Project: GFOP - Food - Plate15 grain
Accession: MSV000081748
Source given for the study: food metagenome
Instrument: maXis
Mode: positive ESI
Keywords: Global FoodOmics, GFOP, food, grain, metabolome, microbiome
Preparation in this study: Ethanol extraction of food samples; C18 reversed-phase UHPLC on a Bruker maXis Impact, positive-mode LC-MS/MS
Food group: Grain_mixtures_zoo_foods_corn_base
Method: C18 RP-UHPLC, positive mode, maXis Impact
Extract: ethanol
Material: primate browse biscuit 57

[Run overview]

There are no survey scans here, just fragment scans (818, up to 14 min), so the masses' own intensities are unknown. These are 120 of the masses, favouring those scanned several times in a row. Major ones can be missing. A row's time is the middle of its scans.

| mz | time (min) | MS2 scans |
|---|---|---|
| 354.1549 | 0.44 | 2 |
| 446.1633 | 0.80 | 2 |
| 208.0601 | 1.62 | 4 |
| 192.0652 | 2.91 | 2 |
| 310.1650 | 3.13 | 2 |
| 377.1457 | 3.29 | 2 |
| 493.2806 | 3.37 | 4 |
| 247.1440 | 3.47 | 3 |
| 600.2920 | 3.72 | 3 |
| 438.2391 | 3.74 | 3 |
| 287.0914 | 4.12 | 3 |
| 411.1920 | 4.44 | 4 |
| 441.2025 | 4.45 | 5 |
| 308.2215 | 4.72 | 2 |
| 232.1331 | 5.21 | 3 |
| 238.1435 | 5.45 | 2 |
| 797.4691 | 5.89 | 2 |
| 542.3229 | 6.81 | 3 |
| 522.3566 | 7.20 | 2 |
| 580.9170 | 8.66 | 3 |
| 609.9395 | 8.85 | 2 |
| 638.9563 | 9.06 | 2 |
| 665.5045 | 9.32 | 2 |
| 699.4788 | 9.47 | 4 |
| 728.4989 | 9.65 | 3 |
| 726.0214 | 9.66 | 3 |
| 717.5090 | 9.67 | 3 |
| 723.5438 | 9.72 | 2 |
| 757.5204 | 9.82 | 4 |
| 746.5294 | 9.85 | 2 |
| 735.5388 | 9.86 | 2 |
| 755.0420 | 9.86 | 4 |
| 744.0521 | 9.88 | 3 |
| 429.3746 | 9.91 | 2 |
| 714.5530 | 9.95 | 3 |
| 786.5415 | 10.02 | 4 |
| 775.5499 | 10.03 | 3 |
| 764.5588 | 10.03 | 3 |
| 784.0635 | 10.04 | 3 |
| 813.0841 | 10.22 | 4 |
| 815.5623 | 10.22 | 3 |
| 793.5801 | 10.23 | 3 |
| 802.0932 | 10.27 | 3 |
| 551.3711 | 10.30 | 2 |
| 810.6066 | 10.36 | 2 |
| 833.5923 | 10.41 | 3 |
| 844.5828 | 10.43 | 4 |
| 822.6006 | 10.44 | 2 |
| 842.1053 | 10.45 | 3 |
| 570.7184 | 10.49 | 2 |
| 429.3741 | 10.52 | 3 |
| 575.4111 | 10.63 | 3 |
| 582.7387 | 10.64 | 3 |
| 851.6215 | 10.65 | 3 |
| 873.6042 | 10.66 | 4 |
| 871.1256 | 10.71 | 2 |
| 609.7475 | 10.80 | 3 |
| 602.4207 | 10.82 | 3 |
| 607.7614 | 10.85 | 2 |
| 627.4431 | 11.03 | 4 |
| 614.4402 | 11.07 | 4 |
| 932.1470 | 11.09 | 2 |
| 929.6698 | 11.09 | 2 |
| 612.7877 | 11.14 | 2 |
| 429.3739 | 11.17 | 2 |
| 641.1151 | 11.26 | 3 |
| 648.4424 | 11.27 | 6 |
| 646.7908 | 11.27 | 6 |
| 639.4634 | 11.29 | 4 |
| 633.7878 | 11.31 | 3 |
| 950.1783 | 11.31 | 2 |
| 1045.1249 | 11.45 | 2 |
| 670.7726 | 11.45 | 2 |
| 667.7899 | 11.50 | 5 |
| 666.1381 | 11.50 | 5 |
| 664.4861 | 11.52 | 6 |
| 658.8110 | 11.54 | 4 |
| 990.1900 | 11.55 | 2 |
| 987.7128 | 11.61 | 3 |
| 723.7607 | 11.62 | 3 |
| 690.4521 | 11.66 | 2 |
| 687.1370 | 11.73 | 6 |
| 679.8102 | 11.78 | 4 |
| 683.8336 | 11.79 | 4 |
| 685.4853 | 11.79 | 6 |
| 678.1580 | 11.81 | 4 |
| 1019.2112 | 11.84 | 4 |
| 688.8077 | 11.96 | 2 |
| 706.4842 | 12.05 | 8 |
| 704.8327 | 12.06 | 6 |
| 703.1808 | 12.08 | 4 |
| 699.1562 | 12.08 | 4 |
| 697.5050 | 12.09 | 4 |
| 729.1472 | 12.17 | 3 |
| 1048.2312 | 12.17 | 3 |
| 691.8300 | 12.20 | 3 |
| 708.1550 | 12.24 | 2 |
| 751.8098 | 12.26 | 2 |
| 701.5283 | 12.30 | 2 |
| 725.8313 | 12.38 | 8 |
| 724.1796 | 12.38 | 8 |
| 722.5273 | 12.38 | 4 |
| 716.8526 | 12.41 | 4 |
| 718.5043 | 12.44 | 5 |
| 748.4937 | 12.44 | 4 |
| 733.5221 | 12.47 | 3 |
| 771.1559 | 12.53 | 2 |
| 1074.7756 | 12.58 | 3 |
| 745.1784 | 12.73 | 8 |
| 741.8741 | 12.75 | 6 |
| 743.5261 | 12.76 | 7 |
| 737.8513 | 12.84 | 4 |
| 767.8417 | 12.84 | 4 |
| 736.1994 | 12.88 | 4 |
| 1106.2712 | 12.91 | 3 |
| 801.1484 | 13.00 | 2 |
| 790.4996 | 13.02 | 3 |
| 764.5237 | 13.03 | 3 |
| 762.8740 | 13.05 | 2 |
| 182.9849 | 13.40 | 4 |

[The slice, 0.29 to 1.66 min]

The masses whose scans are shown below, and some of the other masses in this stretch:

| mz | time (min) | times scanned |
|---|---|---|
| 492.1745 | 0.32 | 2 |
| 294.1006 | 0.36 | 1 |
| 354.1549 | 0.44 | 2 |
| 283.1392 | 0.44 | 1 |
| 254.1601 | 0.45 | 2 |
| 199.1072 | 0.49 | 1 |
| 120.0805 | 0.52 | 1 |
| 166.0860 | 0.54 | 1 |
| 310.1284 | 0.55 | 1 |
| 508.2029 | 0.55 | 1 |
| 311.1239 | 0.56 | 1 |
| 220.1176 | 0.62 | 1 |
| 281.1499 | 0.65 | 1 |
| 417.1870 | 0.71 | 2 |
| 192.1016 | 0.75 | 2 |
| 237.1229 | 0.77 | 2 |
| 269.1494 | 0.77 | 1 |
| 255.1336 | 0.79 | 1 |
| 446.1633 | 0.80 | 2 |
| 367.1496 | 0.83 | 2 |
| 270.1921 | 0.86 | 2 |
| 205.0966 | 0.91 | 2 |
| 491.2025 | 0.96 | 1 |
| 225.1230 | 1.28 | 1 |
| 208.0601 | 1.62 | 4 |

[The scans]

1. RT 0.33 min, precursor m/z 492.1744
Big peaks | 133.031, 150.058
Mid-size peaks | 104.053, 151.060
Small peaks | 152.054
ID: Tentative composition C17H34NO13S+. Another ion of the same compound would help confirm this. Confidence 0.54.
Peak formulas, by exact mass: 104.053 = C4H10NS+; 133.031 = C5H9O2S+; 150.058 = C5H12NO2S+

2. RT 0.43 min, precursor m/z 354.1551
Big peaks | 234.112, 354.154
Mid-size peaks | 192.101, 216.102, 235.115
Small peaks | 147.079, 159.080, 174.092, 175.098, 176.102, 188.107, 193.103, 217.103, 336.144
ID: Tentative composition C17H24NO7+. Confidence 0.67.
Peak formulas, by exact mass: 159.080 = C11H11O+; 188.107 = C12H14NO+; 192.101 = C11H14NO2+; 216.102 = C13H14NO2+; 234.112 = C13H16NO3+; 354.154 = C17H24NO7+ (precursor)

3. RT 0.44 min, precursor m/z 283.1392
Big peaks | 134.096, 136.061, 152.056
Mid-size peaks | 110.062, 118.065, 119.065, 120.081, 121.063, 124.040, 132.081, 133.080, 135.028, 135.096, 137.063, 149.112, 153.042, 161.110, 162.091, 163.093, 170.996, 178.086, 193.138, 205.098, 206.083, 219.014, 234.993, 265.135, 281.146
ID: Small ions: 134.096 C9H12N+, 124.040 C6H6NO2+, 120.081 C8H10N+, 118.065 C8H8N+.

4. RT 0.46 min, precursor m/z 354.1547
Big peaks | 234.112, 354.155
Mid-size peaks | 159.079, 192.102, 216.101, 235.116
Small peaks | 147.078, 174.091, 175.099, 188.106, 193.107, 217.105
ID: Tentative composition C17H24NO7+. Confidence 0.67.
Peak formulas, by exact mass: 159.079 = C11H11O+; 188.106 = C12H14NO+; 192.102 = C11H14NO2+; 216.101 = C13H14NO2+; 234.112 = C13H16NO3+; 354.155 = C17H24NO7+ (precursor)

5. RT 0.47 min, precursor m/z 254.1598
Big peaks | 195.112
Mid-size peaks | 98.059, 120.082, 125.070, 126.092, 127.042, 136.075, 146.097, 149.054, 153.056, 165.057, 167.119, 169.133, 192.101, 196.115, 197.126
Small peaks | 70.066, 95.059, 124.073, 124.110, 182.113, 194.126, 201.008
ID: Tentatively Verpacamide A, NC(N)=NCCCC1NC(=O)C2CCCN2C1=O or a related isomer (C11H19N5O2, [M+H]+). Confidence 0.62. Class: Carboxylic acids and derivatives.
Peak formulas, by exact mass: 125.070 = C6H9N2O+; 126.092 = C7H12NO+; 136.075 = C8H10NO+; 167.119 = C9H15N2O+ (loss of C2H5N3O); 169.133 = C9H17N2O+ (loss of C2H3N3O); 195.112 = C10H15N2O2+ (loss of CH5N3); 197.126 = C8H15N5O+•

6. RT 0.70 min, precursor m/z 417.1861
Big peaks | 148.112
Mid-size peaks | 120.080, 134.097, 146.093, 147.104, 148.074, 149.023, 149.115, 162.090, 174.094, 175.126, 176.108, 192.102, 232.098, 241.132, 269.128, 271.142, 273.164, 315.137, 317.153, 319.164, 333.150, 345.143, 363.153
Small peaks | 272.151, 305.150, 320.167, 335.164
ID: Small ions: 148.112 C10H14N+, 134.097 C9H12N+.

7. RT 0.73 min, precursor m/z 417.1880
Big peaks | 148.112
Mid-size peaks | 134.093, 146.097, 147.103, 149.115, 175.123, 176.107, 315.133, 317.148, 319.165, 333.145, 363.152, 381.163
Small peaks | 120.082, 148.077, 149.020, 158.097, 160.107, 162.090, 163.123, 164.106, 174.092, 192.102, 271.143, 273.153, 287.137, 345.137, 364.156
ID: Small ions: 148.112 C10H14N+, 146.097 C10H12N+.

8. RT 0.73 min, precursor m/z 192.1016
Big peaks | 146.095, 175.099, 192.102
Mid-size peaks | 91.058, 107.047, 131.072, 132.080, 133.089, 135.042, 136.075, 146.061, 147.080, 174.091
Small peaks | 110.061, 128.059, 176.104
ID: Composition C11H14NO2+; not identified further. Confidence 0.99.
Peak formulas, by exact mass: 131.072 = C9H9N+•; 132.080 = C9H10N+ (loss of C2H4O2); 136.075 = C8H10NO+ (loss of C3H4O); 146.061 = C9H8NO+ (loss of C2H6O); 146.095 = C10H12N+ (loss of CH2O2); 147.080 = C10H11O+ (loss of CH3NO); 174.091 = C11H12NO+ (loss of H2O); 175.099 = C11H13NO+•; 192.102 = C11H14NO2+ (precursor)

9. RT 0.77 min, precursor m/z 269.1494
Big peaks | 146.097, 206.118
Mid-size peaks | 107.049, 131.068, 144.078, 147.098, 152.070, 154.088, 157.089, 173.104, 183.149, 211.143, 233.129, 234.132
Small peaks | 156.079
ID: Tentative composition C13H21N2O4+. Confidence 0.59.
Peak formulas, by exact mass: 107.049 = C7H7O+; 146.097 = C10H12N+; 152.070 = C8H10NO2+; 183.149 = C10H19N2O+ (loss of C3H2O3); 206.118 = C12H16NO2+ (loss of CH5NO2); 211.143 = C11H19N2O2+ (loss of C2H2O2); 233.129 = C13H17N2O2+ (loss of 2 H2O)

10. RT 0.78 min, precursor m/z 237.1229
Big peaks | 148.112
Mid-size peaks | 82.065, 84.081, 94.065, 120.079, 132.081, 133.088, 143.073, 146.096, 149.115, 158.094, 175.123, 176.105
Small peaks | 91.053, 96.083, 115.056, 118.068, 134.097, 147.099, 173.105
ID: Composition C12H17N2O3+; not identified further. Confidence 0.99.
Peak formulas, by exact mass: 82.065 = C5H8N+; 84.081 = C5H10N+; 94.065 = C6H8N+; 120.079 = C8H10N+; 132.081 = C9H10N+; 146.096 = C10H12N+ (loss of C2H5NO3); 148.112 = C10H14N+ (loss of C2H3NO3); 175.123 = C11H15N2+ (loss of CH2O3); 176.105 = C11H14NO+ (loss of CH3NO2)

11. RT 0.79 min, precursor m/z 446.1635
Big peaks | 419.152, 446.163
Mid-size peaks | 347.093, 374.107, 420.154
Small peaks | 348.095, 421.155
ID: C17H29NNaO11+; most likely C17H29NO11 as [M+Na]+. No structure assigned. Confidence 0.98. Class: Organooxygen compounds.
Peak formulas, by exact mass: 347.093 = C12H20NaO10+ (loss of C5H9NO); 419.152 = C16H28NaO11+ (loss of HCN); 446.163 = C17H29NNaO11+ (precursor)
Chance of each structure for C17H29NO11 [M+Na]+: Neolinustatin, CCC(C)(C#N)OC1OC(COC2OC(CO)C(O)C(O)C2O)C(O)C(O)C1O 0.36; CCC(C)(C#N)OC1OC(C(O)C2OC(CO)C(O)C(O)C2O)C(O)C(O)C1O 0.07; none of these 0.57

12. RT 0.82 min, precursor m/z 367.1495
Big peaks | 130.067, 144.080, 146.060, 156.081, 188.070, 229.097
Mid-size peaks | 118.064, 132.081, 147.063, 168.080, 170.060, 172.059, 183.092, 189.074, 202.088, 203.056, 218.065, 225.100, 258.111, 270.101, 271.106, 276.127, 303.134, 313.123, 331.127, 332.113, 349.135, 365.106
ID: C17H22N2O7, [M+H]+: 1-beta-D-Glucopyranosyl-L-tryptophan or an isomer (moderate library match). NC(Cc1cn(C2OC(CO)C(O)C(O)C2O)c2ccccc12)C(=O)O. Compound class: Nucleoside and nucleotide analogues.
Peak formulas, by exact mass: 118.064 = C8H8N+; 132.081 = C9H10N+; 144.080 = C10H10N+; 146.060 = C9H8NO+; 156.081 = C11H10N+; 168.080 = C12H10N+; 170.060 = C11H8NO+; 183.092 = C12H11N2+; 188.070 = C11H10NO2+; 218.065 = C8H12NO6+; 229.097 = C13H13N2O2+; 258.111 = C15H16NO3+; 303.134 = C16H19N2O4+ (loss of CH2O2 + H2O); 332.113 = C17H18NO6+ (loss of H2O + NH3)

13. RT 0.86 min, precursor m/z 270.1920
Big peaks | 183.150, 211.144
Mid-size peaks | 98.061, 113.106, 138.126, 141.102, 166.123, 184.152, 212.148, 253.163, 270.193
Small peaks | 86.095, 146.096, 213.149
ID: Tentatively cyclo(L-Leu-Arg), CC(C)CC1NC(=O)C(CCCNC(=N)N)NC1=O or a related isomer (C12H23N5O2, [M+H]+). Confidence 0.57. Class: Carboxylic acids and derivatives. A better scan would help confirm this.
Peak formulas, by exact mass: 86.095 = C5H12N+; 98.061 = C5H8NO+; 141.102 = C7H13N2O+; 166.123 = C10H16NO+; 211.144 = C11H19N2O2+ (loss of CH5N3); 270.193 = C12H24N5O2+ (precursor)

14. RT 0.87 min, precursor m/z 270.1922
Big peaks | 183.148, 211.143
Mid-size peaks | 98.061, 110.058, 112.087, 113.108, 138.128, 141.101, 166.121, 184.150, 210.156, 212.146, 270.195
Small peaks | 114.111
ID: Tentatively cyclo(L-Leu-Arg), CC(C)CC1NC(=O)C(CCCNC(=N)N)NC1=O or a related isomer (C12H23N5O2, [M+H]+). Confidence 0.63. Class: Carboxylic acids and derivatives.
Peak formulas, by exact mass: 98.061 = C5H8NO+; 110.058 = C4H6N4+•; 112.087 = C5H10N3+; 113.108 = C6H13N2+; 138.128 = C9H16N+; 166.121 = C8H14N4+•; 183.148 = C10H19N2O+ (loss of C2H5N3O); 211.143 = C11H19N2O2+ (loss of CH5N3); 270.195 = C12H24N5O2+ (precursor)

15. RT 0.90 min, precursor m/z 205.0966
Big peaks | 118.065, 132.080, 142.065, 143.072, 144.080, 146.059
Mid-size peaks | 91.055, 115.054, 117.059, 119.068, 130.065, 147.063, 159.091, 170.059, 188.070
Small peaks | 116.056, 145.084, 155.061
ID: Level 2: Tryptophan | C11H12N2O2 | [M+H]+ | NC(Cc1c[nH]c2ccccc12)C(=O)O A positional isomer or stereoisomer could give the same spectrum. Belongs to Organoheterocyclic compounds > Indoles and derivatives.
Peak formulas, by exact mass: 91.055 = C7H7+; 115.054 = C9H7+ (loss of C2H6N2O2); 118.065 = C8H8N+ (loss of C3H5NO2); 130.065 = C9H8N+ indolylmethyl (quinolinium); 132.080 = C9H10N+ (loss of C2H3NO2); 142.065 = C10H8N+ (loss of CH5NO2); 143.072 = C10H9N+•; 144.080 = C10H10N+ (loss of CH3NO2); 146.059 = C9H8NO+ (loss of C2H5NO); 159.091 = C10H11N2+ tryptophan immonium; 170.059 = C11H8NO+ (loss of H2O + NH3); 188.070 = C11H10NO2+ (loss of NH3)

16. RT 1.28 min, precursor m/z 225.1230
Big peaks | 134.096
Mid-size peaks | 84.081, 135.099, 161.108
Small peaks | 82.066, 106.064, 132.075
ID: Tentative composition C11H17N2O3+. Confidence 0.63.
Peak formulas, by exact mass: 84.081 = C5H10N+; 134.096 = C9H12N+ (loss of C2H5NO3); 161.108 = C10H13N2+ (loss of CH2O2 + H2O)

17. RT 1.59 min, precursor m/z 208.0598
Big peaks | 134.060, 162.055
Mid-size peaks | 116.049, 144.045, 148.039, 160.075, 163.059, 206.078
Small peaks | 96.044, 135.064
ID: C10H10NO4+; most likely C10H9NO4 as [M+H]+. No structure assigned. Confidence 0.99. Class: Indoles and derivatives.
Peak formulas, by exact mass: 96.044 = C5H6NO+; 116.049 = C8H6N+ (loss of C2H4O4); 134.060 = C8H8NO+ (loss of C2H2O3); 144.045 = C9H6NO+ (loss of CH2O2 + H2O); 148.039 = C8H6NO2+ (loss of C2H4O2); 162.055 = C9H8NO2+ (loss of CH2O2)
Chance of each structure for C10H9NO4 [M+H]+: 2-(7-hydroxy-2-oxo-1,3-dihydroindol-3-yl)acetic acid, O=C(O)CC1C(=O)Nc2c(O)cccc21 0.14; 2-(6-hydroxy-2-oxo-1,3-dihydroindol-3-yl)acetic acid, O=C(O)CC1C(=O)Nc2cc(O)ccc21 0.05; 2-(5-hydroxy-2-oxo-1,3-dihydroindol-3-yl)acetic acid, O=C(O)CC1C(=O)Nc2ccc(O)cc21 (in silico) 0.03; none of these 0.78

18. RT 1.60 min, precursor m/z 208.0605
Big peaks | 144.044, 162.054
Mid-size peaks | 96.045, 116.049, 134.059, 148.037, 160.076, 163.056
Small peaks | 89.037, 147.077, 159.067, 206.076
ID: C10H10NO4+; most likely C10H9NO4 as [M+H]+. No structure assigned. Confidence 0.98. Class: Indoles and derivatives.
Peak formulas, by exact mass: 96.045 = C5H6NO+; 116.049 = C8H6N+ (loss of C2H4O4); 134.059 = C8H8NO+ (loss of C2H2O3); 144.044 = C9H6NO+ (loss of CH2O2 + H2O); 162.054 = C9H8NO2+ (loss of CH2O2)
Chance of each structure for C10H9NO4 [M+H]+: 2-(7-hydroxy-2-oxo-1,3-dihydroindol-3-yl)acetic acid, O=C(O)CC1C(=O)Nc2c(O)cccc21 0.14; 2-(6-hydroxy-2-oxo-1,3-dihydroindol-3-yl)acetic acid, O=C(O)CC1C(=O)Nc2cc(O)ccc21 0.05; 2-(5-hydroxy-2-oxo-1,3-dihydroindol-3-yl)acetic acid, O=C(O)CC1C(=O)Nc2ccc(O)cc21 (in silico) 0.03; none of these 0.78

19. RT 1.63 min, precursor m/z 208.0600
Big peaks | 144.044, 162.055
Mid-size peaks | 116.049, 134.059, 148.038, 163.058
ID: Composition C10H10NO4+; not identified further. Confidence 1.00. Class: Indoles and derivatives.
Peak formulas, by exact mass: 116.049 = C8H6N+ (loss of C2H4O4); 134.059 = C8H8NO+ (loss of C2H2O3); 144.044 = C9H6NO+ (loss of CH2O2 + H2O); 148.038 = C8H6NO2+ (loss of C2H4O2); 162.055 = C9H8NO2+ (loss of CH2O2)

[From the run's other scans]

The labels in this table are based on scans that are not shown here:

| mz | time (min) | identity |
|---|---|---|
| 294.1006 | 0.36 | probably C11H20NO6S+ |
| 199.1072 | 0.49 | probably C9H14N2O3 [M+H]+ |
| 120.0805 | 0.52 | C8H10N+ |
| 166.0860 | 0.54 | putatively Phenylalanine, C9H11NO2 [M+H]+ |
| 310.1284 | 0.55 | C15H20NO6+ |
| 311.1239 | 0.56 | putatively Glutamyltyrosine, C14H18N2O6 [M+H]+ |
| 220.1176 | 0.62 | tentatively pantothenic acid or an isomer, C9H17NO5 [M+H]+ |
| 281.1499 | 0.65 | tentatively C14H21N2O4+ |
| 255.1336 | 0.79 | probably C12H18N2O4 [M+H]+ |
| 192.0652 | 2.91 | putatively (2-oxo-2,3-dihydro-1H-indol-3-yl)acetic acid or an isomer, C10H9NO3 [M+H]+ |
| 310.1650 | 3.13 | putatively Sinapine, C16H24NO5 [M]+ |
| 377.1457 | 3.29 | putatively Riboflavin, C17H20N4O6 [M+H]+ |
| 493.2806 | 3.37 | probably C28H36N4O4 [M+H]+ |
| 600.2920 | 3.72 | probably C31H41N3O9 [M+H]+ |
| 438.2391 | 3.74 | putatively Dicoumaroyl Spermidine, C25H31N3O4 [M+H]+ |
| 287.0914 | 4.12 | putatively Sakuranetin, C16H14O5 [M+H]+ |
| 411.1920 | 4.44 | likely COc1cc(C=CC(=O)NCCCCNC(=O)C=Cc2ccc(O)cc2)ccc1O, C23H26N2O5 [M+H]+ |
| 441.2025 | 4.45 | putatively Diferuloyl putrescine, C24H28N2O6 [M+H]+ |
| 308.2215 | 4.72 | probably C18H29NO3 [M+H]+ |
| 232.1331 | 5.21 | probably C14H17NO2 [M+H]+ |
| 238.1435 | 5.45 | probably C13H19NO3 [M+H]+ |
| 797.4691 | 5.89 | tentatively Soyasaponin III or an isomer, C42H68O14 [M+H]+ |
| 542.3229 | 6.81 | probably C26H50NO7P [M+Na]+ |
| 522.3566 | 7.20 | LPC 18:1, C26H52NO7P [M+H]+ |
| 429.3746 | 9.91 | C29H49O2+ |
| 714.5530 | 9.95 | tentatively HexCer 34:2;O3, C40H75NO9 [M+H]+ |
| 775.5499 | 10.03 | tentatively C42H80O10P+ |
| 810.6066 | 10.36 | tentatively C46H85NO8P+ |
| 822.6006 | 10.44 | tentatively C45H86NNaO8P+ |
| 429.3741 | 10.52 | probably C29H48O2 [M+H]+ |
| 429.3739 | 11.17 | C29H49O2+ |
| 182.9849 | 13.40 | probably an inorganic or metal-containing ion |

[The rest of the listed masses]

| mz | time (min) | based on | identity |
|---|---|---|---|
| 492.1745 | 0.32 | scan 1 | tentatively C17H34NO13S+ |
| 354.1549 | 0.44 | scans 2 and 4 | tentatively C17H24NO7+ |
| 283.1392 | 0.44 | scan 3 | not assigned |
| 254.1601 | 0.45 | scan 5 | tentatively Verpacamide A or an isomer, C11H19N5O2 [M+H]+ |
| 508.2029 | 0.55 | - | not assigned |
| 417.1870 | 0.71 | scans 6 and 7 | not assigned |
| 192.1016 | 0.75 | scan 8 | C11H14NO2+ |
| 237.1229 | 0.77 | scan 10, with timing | probably [M+H-H2O]+ of the molecule that gives 255.1336 (C12H18N2O4) |
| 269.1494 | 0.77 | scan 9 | tentatively C13H21N2O4+ |
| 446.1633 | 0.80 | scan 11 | probably C17H29NO11 [M+Na]+ |
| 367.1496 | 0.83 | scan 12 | tentatively 1-beta-D-Glucopyranosyl-L-tryptophan or an isomer, C17H22N2O7 [M+H]+ |
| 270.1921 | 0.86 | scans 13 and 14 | tentatively cyclo(L-Leu-Arg) or an isomer, C12H23N5O2 [M+H]+ |
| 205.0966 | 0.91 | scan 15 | putatively Tryptophan, C11H12N2O2 [M+H]+ |
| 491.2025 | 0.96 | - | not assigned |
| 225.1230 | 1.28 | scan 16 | tentatively C11H17N2O3+ |
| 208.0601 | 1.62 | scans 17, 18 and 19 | probably C10H9NO4 [M+H]+ |
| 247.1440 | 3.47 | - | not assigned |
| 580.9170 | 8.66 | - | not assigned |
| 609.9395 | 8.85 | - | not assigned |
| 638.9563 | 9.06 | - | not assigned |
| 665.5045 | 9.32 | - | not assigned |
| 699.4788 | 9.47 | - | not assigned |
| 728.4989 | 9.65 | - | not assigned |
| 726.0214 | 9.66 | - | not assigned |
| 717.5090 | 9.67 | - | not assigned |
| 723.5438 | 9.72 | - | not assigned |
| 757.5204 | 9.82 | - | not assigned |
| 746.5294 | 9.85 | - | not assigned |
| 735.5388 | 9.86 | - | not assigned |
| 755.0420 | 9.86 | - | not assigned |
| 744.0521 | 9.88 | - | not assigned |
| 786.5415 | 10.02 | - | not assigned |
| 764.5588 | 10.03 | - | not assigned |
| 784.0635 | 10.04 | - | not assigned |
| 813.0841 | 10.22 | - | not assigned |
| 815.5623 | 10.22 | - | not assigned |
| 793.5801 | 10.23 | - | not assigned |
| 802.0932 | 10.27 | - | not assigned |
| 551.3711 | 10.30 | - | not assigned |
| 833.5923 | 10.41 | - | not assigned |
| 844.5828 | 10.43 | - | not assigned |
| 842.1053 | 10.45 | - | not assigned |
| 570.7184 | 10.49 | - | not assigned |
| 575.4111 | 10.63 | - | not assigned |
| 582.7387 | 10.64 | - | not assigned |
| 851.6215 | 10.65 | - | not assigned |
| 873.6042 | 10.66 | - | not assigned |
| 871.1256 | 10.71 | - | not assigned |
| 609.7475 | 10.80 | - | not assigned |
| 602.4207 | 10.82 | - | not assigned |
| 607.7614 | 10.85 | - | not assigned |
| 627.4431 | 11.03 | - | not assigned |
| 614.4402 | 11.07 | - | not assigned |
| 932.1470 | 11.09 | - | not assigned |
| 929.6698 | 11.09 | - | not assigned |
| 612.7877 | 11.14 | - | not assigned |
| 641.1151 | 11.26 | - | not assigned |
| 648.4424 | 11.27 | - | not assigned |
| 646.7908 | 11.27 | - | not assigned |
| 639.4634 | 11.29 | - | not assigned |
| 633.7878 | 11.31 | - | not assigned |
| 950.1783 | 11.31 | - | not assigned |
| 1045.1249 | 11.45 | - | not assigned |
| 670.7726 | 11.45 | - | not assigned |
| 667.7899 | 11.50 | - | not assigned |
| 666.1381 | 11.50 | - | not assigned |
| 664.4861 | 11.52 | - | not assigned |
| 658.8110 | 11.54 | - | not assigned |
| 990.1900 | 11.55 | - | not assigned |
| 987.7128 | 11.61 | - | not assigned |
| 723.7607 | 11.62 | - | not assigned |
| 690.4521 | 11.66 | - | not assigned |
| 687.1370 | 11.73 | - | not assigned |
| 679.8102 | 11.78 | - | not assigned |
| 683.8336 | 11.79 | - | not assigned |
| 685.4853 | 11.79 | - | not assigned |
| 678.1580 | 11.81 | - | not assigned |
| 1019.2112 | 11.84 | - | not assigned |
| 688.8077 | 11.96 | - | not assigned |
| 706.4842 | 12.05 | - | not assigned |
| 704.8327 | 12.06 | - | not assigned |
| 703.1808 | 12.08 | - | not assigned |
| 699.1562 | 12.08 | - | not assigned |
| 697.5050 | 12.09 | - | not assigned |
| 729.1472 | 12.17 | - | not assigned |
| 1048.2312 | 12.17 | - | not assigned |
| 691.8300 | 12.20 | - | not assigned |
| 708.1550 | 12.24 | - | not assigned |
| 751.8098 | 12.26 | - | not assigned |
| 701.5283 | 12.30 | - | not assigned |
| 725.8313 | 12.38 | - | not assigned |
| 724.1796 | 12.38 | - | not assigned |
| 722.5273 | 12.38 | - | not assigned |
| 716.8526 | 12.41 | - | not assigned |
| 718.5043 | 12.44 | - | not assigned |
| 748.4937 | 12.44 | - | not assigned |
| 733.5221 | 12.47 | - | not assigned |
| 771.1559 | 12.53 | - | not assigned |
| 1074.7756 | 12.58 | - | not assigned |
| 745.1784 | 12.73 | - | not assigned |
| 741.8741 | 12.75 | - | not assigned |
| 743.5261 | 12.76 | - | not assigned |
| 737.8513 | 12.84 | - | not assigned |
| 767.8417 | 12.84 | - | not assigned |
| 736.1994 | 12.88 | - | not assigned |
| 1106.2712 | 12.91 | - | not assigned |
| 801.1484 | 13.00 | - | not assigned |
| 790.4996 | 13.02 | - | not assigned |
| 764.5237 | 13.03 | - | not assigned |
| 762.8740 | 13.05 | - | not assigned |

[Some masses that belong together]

- At 0.79 min, 2 masses probably come from one molecule, C12H18N2O4: 255.1336 [M+H]+ and 237.1229 [M+H-H2O]+.